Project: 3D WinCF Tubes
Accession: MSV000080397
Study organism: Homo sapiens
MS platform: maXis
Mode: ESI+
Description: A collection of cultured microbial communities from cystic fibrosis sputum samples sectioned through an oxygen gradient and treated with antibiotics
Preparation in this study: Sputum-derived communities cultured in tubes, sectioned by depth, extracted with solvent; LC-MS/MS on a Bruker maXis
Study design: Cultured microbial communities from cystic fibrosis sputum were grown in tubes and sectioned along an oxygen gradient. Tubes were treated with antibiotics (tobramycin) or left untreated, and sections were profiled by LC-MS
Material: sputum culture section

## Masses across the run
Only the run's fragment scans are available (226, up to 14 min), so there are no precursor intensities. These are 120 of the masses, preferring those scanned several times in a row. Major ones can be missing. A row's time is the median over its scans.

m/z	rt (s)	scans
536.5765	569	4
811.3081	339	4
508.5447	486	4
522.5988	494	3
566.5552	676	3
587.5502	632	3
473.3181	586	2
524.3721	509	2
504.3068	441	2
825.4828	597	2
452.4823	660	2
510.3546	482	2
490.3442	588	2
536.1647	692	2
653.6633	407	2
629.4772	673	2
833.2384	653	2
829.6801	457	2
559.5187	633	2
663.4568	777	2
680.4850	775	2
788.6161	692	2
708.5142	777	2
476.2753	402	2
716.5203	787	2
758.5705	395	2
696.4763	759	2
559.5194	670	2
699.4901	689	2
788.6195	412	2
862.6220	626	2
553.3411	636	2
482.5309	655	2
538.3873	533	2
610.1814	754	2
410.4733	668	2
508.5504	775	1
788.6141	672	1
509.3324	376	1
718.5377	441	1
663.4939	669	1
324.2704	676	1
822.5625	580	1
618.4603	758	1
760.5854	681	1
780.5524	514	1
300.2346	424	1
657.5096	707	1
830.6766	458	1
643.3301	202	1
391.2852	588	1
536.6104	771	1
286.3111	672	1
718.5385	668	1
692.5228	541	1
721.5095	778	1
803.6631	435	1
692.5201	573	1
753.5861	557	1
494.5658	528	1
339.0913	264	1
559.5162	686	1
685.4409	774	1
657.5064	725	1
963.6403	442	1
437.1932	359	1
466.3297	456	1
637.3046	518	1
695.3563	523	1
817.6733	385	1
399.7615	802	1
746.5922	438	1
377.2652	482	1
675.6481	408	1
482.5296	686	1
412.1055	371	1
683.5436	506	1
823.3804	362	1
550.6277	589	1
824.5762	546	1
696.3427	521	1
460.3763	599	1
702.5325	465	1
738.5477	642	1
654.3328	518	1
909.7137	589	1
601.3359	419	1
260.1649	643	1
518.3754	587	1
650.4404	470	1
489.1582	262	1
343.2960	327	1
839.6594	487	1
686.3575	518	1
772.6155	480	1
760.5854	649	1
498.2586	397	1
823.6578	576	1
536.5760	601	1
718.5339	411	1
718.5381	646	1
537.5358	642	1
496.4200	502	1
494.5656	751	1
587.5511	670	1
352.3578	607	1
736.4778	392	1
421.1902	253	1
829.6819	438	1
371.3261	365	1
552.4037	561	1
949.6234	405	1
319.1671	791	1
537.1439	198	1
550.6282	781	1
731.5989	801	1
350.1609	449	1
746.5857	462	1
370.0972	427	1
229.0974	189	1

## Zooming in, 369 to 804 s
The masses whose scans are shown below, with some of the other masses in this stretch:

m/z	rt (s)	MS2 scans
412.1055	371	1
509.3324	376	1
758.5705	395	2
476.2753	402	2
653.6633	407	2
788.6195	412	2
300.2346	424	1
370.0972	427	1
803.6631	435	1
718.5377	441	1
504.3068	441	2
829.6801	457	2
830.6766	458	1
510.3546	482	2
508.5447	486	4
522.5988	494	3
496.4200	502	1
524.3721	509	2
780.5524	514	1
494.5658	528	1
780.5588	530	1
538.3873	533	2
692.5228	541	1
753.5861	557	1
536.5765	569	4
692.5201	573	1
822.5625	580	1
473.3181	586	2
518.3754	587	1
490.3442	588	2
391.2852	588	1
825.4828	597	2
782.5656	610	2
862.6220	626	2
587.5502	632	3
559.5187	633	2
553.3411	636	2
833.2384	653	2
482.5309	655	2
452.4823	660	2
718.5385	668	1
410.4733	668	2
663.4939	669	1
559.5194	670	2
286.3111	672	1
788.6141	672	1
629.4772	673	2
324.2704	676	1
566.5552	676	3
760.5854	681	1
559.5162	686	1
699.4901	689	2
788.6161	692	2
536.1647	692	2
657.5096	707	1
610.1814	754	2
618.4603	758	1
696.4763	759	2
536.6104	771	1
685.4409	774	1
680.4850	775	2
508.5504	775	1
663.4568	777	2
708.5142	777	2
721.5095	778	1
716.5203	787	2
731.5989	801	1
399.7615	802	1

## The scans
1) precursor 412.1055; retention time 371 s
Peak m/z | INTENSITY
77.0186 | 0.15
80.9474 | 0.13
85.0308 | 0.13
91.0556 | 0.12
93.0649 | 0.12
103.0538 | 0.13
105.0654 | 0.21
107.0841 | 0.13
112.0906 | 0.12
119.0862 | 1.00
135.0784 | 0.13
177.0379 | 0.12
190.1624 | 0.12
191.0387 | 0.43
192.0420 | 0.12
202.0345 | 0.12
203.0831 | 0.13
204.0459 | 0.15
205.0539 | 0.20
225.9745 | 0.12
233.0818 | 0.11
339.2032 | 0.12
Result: By mass alone: 119.0862 C9H11+, 103.0538 C8H7+. Formula candidates: C19H18ClF3N3O2+, score 0.15. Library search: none.

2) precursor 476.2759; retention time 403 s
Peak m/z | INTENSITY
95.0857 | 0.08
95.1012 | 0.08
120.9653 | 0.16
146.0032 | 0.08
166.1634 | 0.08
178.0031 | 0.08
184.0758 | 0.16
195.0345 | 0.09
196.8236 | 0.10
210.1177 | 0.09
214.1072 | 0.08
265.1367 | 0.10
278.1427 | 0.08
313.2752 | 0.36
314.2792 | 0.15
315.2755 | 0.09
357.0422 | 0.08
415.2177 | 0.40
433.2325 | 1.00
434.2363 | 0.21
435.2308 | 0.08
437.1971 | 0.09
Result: Probably LPE 16:0, C21H44NO7P, as [M+Na]+. Estimated probability 0.75.

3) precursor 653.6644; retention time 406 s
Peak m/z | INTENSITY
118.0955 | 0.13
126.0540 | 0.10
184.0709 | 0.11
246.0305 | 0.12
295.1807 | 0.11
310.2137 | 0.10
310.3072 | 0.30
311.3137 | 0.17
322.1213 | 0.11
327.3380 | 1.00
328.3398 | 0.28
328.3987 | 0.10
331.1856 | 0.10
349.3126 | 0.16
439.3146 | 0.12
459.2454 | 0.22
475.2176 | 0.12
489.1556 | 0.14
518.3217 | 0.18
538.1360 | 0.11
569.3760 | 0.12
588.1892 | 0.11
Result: Best ion formula, uncertain: C40H85N4O2+. A better scan would help confirm this.

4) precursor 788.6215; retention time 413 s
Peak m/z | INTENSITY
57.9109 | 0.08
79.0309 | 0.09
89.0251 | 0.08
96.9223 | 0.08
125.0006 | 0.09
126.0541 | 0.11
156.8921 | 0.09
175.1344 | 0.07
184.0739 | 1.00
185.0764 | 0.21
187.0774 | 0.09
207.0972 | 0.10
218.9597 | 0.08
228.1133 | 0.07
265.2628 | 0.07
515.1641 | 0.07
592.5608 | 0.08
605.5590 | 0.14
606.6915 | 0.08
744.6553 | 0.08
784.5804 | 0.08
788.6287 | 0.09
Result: Ion C44H87NO8P+, likely [M+H]+ of C44H86NO8P; structure open. Estimated probability 0.75. Likely class: Glycerophospholipids. A better scan would help confirm this.

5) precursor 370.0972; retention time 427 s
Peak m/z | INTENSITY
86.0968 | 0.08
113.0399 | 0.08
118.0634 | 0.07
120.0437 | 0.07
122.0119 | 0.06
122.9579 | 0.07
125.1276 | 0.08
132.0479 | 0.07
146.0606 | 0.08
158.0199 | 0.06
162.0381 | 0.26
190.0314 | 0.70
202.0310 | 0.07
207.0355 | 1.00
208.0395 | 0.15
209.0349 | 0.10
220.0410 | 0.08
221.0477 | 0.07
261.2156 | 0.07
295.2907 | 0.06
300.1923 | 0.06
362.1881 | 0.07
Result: Mass differences fit C6H12O6 to 190.0314. By mass alone: 86.0968 C5H12N+. No confident formula. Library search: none.

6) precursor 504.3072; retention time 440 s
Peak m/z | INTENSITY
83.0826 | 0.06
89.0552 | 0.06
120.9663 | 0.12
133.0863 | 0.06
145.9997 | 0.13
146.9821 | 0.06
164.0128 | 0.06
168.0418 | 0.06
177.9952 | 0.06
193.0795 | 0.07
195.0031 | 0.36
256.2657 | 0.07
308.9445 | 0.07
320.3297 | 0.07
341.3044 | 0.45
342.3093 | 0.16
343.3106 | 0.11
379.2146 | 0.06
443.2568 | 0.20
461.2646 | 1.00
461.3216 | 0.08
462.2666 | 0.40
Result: Probably LPE 18:0, C23H48NO7P, as [M+Na]+. Estimated probability 0.75.

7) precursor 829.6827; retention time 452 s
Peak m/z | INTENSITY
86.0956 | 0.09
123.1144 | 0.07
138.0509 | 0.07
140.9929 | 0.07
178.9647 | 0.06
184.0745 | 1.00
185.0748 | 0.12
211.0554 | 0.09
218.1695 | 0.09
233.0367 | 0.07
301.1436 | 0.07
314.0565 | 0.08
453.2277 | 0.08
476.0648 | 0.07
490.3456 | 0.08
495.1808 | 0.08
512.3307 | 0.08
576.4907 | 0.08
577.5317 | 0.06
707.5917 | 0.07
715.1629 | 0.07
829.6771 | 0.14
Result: Best ion formula, uncertain: C47H94N2O7P+. A better scan would help confirm this. Estimated probability 0.72.

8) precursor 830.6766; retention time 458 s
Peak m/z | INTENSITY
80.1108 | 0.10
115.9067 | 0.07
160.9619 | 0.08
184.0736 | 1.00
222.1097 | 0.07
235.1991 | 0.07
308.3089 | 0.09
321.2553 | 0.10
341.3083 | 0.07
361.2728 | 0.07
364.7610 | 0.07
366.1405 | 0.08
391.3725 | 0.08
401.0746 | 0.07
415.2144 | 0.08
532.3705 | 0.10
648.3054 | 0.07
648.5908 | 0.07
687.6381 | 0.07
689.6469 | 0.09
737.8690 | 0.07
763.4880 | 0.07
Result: Best ion formula, uncertain: C47H94N2O7P+. What was isolated is the M+1 isotope of that ion. Estimated probability 0.64.

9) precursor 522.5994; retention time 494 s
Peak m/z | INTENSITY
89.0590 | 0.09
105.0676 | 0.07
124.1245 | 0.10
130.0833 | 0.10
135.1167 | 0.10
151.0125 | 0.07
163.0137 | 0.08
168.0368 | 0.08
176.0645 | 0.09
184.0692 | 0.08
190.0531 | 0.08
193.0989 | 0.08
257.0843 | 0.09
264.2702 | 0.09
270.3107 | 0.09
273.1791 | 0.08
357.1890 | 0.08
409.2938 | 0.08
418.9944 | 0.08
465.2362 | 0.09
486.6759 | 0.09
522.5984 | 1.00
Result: Best ion formula, uncertain: C36H76N+. A better scan would help confirm this.

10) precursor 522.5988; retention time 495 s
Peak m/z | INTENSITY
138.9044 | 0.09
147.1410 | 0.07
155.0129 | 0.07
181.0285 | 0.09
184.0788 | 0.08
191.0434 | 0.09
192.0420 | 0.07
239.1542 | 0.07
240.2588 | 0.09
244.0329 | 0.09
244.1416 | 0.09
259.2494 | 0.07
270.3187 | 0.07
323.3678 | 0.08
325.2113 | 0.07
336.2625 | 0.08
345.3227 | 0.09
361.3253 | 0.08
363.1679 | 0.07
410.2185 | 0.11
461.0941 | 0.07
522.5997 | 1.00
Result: Best ion formula, uncertain: C36H76N+. A better scan would help confirm this.

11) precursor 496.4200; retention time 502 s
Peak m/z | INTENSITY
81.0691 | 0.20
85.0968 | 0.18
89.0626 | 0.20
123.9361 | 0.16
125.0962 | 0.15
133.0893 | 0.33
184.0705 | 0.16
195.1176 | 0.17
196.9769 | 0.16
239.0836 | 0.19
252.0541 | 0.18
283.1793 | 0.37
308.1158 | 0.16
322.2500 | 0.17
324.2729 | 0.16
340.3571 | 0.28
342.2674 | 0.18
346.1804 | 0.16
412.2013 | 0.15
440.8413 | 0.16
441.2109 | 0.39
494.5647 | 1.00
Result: Best ion formula, uncertain: C26H58NO7+. Some main peaks are unassigned, so the spectrum may be mixed.

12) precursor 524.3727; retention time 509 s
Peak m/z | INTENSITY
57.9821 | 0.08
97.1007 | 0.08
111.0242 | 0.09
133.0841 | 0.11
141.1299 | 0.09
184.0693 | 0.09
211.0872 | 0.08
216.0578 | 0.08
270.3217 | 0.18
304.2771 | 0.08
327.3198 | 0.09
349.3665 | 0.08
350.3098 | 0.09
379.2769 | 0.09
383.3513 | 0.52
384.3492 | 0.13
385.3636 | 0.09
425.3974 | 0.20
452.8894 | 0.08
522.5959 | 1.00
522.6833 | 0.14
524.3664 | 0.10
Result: Mass differences fit C2H8NO4P to 383.3513. Best ion formula, uncertain: C26H55NO7P+. A better scan would help confirm this. Some main peaks are unassigned, so the spectrum may be mixed.

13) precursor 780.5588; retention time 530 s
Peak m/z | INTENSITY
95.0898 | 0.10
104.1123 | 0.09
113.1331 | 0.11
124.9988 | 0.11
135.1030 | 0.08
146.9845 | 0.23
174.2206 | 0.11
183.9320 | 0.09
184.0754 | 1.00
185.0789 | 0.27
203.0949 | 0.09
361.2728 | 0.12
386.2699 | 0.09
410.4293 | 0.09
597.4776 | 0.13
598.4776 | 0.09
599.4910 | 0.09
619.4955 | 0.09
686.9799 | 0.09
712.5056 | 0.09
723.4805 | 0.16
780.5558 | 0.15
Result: A weak lead: PC 36:5, C44H78NO8P, [M+H]+. A better scan would help confirm this. Estimated probability 0.63.

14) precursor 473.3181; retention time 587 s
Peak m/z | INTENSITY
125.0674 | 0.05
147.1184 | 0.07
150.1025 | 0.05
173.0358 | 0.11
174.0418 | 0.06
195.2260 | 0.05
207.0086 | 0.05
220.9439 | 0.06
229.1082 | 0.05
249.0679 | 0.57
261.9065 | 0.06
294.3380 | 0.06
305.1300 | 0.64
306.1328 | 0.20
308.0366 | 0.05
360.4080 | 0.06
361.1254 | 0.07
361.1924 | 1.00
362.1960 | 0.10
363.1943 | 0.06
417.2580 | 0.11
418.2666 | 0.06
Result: Ion C29H46O3P+, likely [M+H]+ of C29H45O3P; structure open. Estimated probability 0.89. Likely class: Benzene and substituted derivatives.
Structure candidates for C29H45O3P [M+H]+, most likely first:
- CC(C)(C)c1ccc(OP(C)(=O)Oc2ccc(C(C)(C)C)cc2C(C)(C)C)c(C(C)(C)C)c1: 0.25
- bis(2,4-ditert-butylphenyl) methyl phosphite, COP(Oc1ccc(C(C)(C)C)cc1C(C)(C)C)Oc1ccc(C(C)(C)C)cc1C(C)(C)C: 0.14
- Cc1cc(C(C)(C)C)c(OP(O)Oc2ccc(C(C)(C)C)cc2C(C)(C)C)c(C(C)(C)C)c1: 0.11
- none of these: 0.50

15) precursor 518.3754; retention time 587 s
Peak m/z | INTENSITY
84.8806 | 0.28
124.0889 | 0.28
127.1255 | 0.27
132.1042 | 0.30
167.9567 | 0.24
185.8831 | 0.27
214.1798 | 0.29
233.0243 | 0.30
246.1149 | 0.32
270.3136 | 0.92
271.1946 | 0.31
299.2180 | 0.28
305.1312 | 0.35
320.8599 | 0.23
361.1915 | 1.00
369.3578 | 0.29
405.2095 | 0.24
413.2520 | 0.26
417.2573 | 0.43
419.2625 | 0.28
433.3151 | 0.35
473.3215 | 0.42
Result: No confident formula. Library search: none.

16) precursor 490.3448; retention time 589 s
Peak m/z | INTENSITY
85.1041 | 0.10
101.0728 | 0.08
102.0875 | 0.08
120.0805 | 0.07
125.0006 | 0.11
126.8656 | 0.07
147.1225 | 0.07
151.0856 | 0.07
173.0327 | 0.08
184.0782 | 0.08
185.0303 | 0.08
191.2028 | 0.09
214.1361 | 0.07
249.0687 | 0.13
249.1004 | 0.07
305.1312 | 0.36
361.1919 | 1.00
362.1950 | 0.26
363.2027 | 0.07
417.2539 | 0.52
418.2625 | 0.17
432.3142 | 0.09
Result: Appears at about the same time as scan 14, and the two masses fit one molecule, C29H45O3P, as [M+H]+ there and [M+NH4]+ here. Without that clue: Best ion formula, uncertain: C31H44N3O2+. A better scan would help confirm this. Estimated probability 0.84.

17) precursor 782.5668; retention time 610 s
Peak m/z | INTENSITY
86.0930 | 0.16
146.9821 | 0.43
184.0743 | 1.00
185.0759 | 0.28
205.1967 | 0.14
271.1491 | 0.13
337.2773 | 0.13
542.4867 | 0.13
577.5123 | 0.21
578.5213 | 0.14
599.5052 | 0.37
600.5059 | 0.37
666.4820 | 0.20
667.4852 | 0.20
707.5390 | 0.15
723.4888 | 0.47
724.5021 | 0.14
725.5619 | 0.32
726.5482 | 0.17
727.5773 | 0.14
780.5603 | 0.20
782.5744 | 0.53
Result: Mass differences fit C3H9N to 723.4888. No confident formula. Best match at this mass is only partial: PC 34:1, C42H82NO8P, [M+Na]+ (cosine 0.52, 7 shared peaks).

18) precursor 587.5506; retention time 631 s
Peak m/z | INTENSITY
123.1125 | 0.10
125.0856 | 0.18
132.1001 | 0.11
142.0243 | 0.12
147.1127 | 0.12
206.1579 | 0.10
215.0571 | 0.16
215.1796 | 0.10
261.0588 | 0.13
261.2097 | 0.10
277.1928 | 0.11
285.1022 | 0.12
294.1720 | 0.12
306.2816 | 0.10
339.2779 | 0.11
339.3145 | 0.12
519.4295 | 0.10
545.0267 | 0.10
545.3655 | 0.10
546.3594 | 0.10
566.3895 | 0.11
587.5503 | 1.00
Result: Best ion formula, uncertain: C36H72N2NaO2+. This ion alone may not settle the call.

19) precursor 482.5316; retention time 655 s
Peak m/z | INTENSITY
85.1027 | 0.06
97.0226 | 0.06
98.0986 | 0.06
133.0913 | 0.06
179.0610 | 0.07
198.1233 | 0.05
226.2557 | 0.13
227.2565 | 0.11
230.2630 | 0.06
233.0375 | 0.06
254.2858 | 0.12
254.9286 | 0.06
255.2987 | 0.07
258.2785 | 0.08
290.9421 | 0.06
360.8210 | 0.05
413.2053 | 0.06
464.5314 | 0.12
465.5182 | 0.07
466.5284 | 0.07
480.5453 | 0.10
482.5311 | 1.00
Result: Composition C32H68NO+; not identified further. A better scan would help confirm this.

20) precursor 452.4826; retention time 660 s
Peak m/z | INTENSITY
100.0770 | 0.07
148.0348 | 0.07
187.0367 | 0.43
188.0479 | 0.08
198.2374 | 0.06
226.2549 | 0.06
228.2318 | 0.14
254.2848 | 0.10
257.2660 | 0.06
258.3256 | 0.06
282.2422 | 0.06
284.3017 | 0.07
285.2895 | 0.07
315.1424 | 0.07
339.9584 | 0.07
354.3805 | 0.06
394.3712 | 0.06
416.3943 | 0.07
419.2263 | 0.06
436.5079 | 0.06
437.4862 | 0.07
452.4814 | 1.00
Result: Best ion formula, uncertain: C30H62NO+. A better scan would help confirm this.

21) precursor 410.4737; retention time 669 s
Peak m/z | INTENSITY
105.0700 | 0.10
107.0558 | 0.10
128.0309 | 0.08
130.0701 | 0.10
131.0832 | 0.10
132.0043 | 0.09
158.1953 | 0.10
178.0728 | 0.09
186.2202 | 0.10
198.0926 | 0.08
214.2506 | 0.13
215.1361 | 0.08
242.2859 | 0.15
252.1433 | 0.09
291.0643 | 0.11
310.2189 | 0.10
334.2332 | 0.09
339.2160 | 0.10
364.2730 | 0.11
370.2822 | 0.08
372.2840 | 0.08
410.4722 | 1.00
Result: Best ion formula, uncertain: C28H60N+. A better scan would help confirm this.

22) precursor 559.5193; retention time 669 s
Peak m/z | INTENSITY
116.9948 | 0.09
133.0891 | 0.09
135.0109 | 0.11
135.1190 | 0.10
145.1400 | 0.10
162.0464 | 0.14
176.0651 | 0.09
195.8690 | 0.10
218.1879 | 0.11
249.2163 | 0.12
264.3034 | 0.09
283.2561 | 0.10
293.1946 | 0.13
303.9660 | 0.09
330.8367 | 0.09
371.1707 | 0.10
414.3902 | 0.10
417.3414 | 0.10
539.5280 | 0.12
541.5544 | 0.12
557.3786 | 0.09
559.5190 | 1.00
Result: Best ion formula, uncertain: C34H68N2NaO2+. This ion alone may not settle the call.

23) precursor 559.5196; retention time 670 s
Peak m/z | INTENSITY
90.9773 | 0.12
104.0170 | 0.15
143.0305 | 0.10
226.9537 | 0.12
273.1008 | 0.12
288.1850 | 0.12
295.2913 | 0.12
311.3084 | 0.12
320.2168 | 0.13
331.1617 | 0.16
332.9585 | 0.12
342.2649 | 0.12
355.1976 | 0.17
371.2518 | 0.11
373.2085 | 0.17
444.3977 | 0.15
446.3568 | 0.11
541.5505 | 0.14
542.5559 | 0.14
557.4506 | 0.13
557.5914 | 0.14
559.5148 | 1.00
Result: Best ion formula, uncertain: C34H68N2NaO2+. This ion alone may not settle the call. Some main peaks are unassigned, so the spectrum may be mixed.

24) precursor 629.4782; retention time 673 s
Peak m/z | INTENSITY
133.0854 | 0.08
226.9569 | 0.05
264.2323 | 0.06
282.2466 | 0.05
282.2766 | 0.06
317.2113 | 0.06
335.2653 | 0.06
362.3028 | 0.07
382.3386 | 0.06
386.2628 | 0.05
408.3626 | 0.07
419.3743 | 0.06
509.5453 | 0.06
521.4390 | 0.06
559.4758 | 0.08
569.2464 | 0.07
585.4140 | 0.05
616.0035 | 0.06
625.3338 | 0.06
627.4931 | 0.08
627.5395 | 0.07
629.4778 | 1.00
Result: Best ion formula, uncertain: C37H66NaO6+. This ion alone may not settle the call.

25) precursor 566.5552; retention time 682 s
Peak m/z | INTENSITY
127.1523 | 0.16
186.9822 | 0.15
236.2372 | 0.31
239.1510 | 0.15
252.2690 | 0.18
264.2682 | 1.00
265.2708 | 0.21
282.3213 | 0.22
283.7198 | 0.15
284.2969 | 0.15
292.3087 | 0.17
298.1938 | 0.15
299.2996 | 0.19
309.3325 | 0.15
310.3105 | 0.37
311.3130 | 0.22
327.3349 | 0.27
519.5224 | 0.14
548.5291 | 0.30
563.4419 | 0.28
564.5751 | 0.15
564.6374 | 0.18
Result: Composition C36H72NO3+; not identified further. A better scan would help confirm this. Some main peaks are unassigned, so the spectrum may be mixed.

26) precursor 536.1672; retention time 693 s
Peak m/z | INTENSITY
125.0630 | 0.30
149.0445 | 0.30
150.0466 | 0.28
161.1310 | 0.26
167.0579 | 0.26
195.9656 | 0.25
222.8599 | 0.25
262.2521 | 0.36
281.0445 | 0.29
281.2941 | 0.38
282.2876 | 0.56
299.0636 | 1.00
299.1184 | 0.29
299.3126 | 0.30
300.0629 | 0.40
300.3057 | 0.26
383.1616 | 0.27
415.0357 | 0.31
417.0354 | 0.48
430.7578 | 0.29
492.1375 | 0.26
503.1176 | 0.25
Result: Likely siloxane background ion. A better scan would help confirm this. Estimated probability 0.93.

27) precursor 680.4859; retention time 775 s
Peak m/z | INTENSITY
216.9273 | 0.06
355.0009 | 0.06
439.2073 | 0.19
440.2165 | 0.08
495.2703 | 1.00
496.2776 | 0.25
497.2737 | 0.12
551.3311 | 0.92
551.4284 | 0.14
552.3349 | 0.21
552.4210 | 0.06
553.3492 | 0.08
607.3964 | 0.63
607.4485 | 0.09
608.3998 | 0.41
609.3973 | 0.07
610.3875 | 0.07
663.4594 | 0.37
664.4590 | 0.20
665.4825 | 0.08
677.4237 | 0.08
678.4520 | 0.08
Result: Mass differences fit NH3 to 663.4594. Best ion formula, uncertain: C42H67NO4P+. A better scan would help confirm this.

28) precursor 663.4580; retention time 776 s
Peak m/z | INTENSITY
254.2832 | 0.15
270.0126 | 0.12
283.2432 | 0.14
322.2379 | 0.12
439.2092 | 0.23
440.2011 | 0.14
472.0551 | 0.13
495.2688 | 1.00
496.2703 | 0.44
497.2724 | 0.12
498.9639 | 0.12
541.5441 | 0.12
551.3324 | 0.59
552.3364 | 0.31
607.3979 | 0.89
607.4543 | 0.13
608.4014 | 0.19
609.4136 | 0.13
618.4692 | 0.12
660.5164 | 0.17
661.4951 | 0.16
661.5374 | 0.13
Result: Mass differences fit C4H8 to 607.3979. Composition C42H64O4P+; not identified further. A better scan would help confirm this. Some main peaks are unassigned, so the spectrum may be mixed.

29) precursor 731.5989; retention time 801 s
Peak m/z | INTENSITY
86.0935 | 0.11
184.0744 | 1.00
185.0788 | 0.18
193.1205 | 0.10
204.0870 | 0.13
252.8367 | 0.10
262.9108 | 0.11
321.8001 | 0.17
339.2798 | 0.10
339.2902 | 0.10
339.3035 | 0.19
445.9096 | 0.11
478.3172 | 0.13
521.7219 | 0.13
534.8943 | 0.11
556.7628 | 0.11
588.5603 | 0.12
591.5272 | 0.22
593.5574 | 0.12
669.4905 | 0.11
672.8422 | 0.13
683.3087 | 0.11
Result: Composition C41H84N2O6P+; not identified further. A better scan would help confirm this.

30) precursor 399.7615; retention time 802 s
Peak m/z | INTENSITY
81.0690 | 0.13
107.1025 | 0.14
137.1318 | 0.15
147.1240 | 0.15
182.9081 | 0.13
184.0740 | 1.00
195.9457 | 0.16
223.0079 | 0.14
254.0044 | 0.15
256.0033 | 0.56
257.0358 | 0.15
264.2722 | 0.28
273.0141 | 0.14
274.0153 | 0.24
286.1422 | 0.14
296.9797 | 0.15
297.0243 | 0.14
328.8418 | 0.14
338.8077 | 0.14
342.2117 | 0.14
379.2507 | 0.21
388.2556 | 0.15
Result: By mass alone: 147.1240 C5H15N4O+, 137.1318 C10H17+. No confident formula. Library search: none.

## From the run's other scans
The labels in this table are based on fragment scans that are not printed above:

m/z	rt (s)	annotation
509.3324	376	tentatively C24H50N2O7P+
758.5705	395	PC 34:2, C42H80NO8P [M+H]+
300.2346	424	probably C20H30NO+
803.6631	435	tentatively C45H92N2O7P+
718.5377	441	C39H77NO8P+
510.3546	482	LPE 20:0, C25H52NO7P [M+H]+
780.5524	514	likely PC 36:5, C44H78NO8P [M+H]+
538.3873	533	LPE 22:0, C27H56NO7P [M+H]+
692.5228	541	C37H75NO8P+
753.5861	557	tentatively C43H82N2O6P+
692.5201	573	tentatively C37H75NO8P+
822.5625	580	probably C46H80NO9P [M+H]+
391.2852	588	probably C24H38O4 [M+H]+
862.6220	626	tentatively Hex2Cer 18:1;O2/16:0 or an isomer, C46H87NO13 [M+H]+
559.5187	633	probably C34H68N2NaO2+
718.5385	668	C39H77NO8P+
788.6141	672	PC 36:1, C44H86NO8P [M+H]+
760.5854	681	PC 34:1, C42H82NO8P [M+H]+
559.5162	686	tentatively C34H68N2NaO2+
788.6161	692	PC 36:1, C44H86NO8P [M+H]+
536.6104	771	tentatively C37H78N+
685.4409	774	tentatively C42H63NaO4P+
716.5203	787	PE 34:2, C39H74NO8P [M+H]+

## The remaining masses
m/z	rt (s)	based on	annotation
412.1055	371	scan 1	not assigned
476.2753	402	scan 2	likely LPE 16:0, C21H44NO7P [M+Na]+
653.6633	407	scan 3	tentatively C40H85N4O2+
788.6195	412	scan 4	probably C44H86NO8P [M+H]+
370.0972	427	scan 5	not assigned
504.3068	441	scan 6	likely LPE 18:0, C23H48NO7P [M+Na]+
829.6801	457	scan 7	tentatively C47H94N2O7P+
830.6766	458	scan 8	perhaps an isotope peak of C47H94N2O7P+
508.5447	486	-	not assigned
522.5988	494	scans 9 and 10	tentatively C36H76N+
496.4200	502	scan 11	tentatively C26H58NO7+ (the spectrum may be mixed)
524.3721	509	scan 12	tentatively C26H55NO7P+ (the spectrum may be mixed)
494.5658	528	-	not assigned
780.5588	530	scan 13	tentatively PC 36:5, C44H78NO8P [M+H]+
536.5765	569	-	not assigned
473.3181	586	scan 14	probably C29H45O3P [M+H]+
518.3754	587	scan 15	not assigned
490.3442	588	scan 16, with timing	tentatively C31H44N3O2+, though it may just be [M+NH4]+ of the molecule that gives 473.3181 (C29H45O3P)
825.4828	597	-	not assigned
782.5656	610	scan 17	not assigned
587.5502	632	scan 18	tentatively C36H72N2NaO2+
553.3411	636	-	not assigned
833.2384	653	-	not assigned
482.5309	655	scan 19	probably C32H68NO+
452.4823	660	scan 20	tentatively C30H62NO+
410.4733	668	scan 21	tentatively C28H60N+
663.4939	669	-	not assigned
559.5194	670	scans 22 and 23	tentatively C34H68N2NaO2+
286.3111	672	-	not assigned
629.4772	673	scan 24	tentatively C37H66NaO6+
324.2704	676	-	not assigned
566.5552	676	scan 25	probably C36H72NO3+ (the spectrum may be mixed)
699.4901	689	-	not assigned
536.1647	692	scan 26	probably a siloxane background ion
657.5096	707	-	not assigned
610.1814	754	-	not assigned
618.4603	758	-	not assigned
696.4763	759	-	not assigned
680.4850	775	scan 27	tentatively C42H67NO4P+
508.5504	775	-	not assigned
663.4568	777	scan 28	probably C42H64O4P+ (the spectrum may be mixed)
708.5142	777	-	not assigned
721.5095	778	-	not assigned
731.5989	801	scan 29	probably C41H84N2O6P+
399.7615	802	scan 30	not assigned